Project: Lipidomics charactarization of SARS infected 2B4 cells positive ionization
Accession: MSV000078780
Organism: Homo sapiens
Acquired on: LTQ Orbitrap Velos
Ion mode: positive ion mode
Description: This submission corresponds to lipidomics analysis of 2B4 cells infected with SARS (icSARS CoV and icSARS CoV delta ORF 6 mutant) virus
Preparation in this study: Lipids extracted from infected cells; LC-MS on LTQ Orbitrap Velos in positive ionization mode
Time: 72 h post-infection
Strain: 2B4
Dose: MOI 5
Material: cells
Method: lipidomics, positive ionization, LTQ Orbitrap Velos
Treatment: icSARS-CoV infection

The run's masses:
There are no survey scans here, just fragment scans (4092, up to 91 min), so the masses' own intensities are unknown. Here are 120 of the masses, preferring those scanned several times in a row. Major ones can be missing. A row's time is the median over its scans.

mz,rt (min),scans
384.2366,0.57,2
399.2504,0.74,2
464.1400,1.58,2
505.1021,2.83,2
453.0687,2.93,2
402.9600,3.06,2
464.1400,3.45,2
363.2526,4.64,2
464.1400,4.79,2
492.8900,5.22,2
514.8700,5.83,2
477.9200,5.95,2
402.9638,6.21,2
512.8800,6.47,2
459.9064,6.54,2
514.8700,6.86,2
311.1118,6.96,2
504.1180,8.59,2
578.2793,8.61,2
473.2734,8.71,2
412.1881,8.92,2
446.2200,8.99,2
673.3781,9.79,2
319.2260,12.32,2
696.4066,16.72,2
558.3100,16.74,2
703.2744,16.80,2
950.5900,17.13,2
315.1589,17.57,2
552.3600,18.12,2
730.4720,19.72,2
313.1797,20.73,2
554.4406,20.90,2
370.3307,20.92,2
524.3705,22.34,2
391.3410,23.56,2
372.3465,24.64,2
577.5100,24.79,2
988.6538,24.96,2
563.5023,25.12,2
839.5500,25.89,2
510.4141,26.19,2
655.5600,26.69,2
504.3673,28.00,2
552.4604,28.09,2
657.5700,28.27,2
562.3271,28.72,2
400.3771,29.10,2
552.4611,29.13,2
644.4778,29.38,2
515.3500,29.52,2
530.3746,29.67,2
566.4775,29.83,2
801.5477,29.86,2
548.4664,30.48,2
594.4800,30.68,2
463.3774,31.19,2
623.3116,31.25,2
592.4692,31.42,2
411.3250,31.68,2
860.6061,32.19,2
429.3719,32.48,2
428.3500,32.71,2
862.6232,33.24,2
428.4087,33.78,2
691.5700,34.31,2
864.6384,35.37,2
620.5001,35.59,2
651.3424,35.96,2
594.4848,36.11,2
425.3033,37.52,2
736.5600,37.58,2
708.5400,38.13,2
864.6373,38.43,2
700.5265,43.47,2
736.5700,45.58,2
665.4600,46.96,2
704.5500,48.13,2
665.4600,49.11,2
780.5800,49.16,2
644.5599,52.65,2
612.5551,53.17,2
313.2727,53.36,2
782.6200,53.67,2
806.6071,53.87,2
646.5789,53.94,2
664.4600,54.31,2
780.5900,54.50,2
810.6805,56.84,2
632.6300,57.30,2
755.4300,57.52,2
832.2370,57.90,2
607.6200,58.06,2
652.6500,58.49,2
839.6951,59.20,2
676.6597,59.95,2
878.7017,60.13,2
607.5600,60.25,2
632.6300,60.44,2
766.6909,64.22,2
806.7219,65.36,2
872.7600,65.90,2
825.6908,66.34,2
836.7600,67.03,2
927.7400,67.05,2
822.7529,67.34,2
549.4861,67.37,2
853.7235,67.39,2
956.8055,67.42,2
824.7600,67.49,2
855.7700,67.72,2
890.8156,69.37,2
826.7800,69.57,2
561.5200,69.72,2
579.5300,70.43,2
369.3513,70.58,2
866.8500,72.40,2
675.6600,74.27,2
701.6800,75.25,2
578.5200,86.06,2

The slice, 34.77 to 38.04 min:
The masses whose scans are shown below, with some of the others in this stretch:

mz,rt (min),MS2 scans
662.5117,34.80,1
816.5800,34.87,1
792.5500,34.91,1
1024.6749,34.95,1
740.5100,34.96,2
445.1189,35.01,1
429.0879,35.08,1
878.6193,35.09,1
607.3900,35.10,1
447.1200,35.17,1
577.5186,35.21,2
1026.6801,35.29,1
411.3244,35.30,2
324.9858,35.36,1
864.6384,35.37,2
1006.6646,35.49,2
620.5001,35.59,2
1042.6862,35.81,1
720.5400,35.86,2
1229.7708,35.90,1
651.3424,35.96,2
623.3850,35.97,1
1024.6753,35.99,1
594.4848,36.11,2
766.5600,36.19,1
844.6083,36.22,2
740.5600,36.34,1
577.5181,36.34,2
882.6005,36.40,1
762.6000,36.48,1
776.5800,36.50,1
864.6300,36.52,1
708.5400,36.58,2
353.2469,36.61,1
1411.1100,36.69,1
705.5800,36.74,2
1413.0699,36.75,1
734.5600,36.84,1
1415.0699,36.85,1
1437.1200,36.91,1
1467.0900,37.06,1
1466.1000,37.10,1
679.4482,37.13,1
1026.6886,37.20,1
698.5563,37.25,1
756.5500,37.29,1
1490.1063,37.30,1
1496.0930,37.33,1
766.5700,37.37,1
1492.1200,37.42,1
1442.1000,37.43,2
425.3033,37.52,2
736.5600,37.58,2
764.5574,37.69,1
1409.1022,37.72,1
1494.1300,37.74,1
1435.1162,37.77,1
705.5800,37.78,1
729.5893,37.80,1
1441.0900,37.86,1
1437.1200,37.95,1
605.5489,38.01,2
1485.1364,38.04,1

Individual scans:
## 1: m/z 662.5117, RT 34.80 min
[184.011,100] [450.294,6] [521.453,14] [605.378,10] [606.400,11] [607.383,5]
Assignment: Ion formula probably C36H73NO7P+. A better scan would help confirm this. Some main peaks are unassigned, so the spectrum may be mixed.

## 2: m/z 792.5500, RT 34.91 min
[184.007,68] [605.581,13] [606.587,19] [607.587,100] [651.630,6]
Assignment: Ion formula probably C45H79NO8P+. A better scan would help confirm this.

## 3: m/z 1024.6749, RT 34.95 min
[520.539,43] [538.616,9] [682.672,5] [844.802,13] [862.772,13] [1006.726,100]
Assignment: Ion formula probably C52H98NO18+. A better scan would help confirm this. Some main peaks are unassigned, so the spectrum may be mixed.

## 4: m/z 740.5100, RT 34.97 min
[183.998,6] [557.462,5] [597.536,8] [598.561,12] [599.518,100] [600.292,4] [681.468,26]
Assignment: Ion formula probably C41H73NO8P+. What was isolated is the M+2 isotope of that ion.

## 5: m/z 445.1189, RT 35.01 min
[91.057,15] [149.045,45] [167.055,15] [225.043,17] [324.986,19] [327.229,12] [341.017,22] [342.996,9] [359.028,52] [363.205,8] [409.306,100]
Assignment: Likely siloxane background ion. Confidence 0.95.

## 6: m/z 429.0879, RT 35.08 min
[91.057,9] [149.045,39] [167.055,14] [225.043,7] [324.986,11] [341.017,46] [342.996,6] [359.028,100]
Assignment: Likely siloxane background ion. Confidence 0.95.

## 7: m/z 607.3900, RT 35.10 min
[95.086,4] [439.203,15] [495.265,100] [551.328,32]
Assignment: Likely formula C38H55O4P ([M+H]+, ion C38H56O4P+). Confidence 0.86.
Assigned peaks: 95.086 C7H11+; 439.203 C26H32O4P+; 495.265 C30H40O4P+; 551.328 C34H48O4P+ (loss of C4H8)
Chance of each structure for C38H55O4P [M+H]+: CC(C)(C)c1ccc(OP(=O)(Oc2ccc(C(C)(C)C)cc2C(C)(C)C)Oc2ccc(C(C)(C)C)cc2C(C)(C)C)cc1 (in silico), p=0.16; (2-tert-butylphenyl) bis(2,4-ditert-butylphenyl) phosphate, CC(C)(C)c1ccc(OP(=O)(Oc2ccccc2C(C)(C)C)Oc2ccc(C(C)(C)C)cc2C(C)(C)C)c(C(C)(C)C)c1, p=0.04; other, p=0.80

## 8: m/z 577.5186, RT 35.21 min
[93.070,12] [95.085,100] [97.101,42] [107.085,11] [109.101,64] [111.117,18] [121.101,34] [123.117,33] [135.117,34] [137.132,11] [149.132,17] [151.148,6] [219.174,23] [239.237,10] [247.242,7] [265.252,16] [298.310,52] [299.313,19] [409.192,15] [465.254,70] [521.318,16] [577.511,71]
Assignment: By mass alone: 151.148 C11H19+, 149.132 C11H17+, 137.132 C10H17+, 135.117 C10H15+, 123.117 C9H15+, 121.101 C9H13+, 111.117 C8H15+, 109.101 C8H13+, 107.085 C8H11+, 97.101 C7H13+, 95.085 C7H11+, 93.070 C7H9+.

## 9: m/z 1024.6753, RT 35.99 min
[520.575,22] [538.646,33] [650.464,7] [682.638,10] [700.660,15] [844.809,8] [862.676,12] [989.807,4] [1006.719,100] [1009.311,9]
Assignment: Ion formula probably C52H98NO18+. A better scan would help confirm this. Some main peaks are unassigned, so the spectrum may be mixed.

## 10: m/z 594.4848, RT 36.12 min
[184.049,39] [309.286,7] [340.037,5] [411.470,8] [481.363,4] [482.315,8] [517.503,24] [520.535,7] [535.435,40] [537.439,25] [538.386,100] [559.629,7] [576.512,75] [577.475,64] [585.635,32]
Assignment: The ion is C32H69NO6P+. A better scan would help confirm this. Some main peaks are unassigned, so the spectrum may be mixed.

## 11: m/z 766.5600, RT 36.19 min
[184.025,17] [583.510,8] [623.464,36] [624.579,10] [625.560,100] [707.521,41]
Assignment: Ion formula probably C40H81NO10P+. A better scan would help confirm this.

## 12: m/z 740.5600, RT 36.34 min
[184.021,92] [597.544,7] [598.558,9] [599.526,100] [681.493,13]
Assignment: Ion formula probably C42H79NO7P+. A better scan would help confirm this. Some main peaks are unassigned, so the spectrum may be mixed.

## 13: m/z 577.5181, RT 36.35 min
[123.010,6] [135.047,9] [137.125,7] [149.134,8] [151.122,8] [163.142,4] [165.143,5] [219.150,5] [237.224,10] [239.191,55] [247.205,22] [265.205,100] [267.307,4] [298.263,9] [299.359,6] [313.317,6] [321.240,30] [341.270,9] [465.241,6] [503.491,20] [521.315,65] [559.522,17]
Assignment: Ion formula probably C37H69O4+. Some main peaks are unassigned, so the spectrum may be mixed.

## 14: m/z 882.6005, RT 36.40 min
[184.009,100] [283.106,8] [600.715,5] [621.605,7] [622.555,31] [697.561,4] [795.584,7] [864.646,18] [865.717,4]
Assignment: Ion formula probably C45H89NO13P+. Another ion of the same compound would help confirm this. Confidence 0.71.
Assigned peaks: 184.009 C3H6NO8+; 697.561 C41H77O8+

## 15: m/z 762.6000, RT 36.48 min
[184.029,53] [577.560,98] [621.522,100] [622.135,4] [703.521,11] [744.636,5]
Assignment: Ion formula probably C42H85NO8P+. A better scan would help confirm this. Confidence 0.70.
Assigned peaks: 184.029 C8H9O3P+•; 621.522 C35H74O6P+

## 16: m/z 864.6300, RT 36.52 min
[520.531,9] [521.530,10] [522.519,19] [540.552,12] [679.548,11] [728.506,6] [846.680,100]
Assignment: Ion formula probably C46H88NO13+. What was isolated is the M+2 isotope of that ion.

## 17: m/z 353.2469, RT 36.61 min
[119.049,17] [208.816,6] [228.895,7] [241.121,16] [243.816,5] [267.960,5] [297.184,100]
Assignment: The ion is C24H33O2+. Confidence 0.99.
Assigned peaks: 119.049 C8H7O+; 297.184 C20H25O2+ (loss of C4H8)

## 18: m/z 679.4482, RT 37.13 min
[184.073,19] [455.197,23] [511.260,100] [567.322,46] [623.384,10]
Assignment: Likely formula C42H63O5P ([M+H]+, ion C42H64O5P+). Confidence 0.81. Likely class: Organic phosphoric acids and derivatives.
Assigned peaks: 455.197 C26H32O5P+; 511.260 C30H40O5P+; 567.322 C34H48O5P+; 623.384 C38H56O5P+ (loss of C4H8)

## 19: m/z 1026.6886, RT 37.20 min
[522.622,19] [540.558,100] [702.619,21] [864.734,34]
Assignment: Ion formula probably C52H100NO18+. A better scan would help confirm this. Some main peaks are unassigned, so the spectrum may be mixed.

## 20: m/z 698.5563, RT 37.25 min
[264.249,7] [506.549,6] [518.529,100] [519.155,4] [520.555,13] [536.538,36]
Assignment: Ion formula probably C40H76NO8+. Confidence 0.73.
Assigned peaks: 518.529 C35H68NO+; 536.538 C35H70NO2+

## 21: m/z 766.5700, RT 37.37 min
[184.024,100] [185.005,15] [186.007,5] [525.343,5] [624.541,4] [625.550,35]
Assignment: Ion formula probably C44H81NO7P+. A better scan would help confirm this.

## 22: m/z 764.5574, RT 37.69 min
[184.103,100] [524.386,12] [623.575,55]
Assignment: Ion formula probably C44H79NO7P+.

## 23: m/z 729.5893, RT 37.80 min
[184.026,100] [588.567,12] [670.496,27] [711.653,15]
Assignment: Ion formula probably C41H82N2O6P+.

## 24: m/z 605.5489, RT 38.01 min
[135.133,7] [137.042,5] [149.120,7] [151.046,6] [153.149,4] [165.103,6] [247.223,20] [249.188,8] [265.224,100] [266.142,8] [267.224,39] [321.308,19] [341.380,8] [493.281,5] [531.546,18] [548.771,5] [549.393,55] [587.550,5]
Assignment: The ion is C39H73O4+. A better scan would help confirm this. Some main peaks are unassigned, so the spectrum may be mixed.

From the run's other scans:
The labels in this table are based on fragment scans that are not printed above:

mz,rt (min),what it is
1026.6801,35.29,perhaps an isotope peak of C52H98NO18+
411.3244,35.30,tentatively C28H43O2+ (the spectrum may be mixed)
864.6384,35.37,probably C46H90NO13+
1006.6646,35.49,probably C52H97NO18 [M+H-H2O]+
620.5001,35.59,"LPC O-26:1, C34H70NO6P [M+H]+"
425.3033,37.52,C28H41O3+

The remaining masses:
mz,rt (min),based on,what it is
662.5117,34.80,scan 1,tentatively C36H73NO7P+ (the spectrum may be mixed)
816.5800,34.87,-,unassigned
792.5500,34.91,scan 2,tentatively C45H79NO8P+
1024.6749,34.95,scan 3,tentatively C52H98NO18+ (the spectrum may be mixed)
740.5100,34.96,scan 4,perhaps an isotope peak of C41H73NO8P+
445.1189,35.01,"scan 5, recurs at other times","probably a siloxane background ion (perhaps background, or a peak's tail)"
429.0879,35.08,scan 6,probably a siloxane background ion
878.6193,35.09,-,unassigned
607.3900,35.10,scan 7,probably C38H55O4P [M+H]+
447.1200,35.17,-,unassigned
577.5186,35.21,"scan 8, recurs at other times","unassigned (perhaps background, or a peak's tail)"
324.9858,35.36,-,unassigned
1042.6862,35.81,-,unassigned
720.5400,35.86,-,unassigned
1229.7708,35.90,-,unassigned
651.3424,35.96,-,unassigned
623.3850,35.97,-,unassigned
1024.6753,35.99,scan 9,tentatively C52H98NO18+ (the spectrum may be mixed)
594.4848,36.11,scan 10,probably C32H69NO6P+ (the spectrum may be mixed)
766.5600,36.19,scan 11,tentatively C40H81NO10P+
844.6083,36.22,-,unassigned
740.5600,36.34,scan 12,tentatively C42H79NO7P+ (the spectrum may be mixed)
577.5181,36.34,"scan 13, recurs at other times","tentatively C37H69O4+ (the spectrum may be mixed) (perhaps background, or a peak's tail)"
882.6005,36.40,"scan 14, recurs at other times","tentatively C45H89NO13P+ (perhaps background, or a peak's tail)"
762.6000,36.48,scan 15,tentatively C42H85NO8P+
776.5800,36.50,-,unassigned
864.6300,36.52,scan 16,perhaps an isotope peak of C46H88NO13+
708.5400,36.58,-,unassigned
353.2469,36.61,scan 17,C24H33O2+
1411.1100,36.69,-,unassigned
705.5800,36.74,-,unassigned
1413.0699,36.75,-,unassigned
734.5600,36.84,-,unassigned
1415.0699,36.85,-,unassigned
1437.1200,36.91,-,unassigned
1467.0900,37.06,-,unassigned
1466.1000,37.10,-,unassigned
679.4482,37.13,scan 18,probably C42H63O5P [M+H]+
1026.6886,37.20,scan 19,tentatively C52H100NO18+ (the spectrum may be mixed)
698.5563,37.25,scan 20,tentatively C40H76NO8+
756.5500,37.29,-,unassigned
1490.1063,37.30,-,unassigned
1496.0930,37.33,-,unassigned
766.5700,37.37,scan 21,tentatively C44H81NO7P+
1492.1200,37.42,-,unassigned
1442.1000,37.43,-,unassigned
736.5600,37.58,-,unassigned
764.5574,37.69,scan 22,tentatively C44H79NO7P+
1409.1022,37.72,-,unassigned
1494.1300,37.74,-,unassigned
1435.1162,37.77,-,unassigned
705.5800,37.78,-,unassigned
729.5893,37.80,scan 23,tentatively C41H82N2O6P+
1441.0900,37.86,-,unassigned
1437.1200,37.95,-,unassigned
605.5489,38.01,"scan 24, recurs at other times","probably C39H73O4+ (the spectrum may be mixed) (perhaps background, or a peak's tail)"
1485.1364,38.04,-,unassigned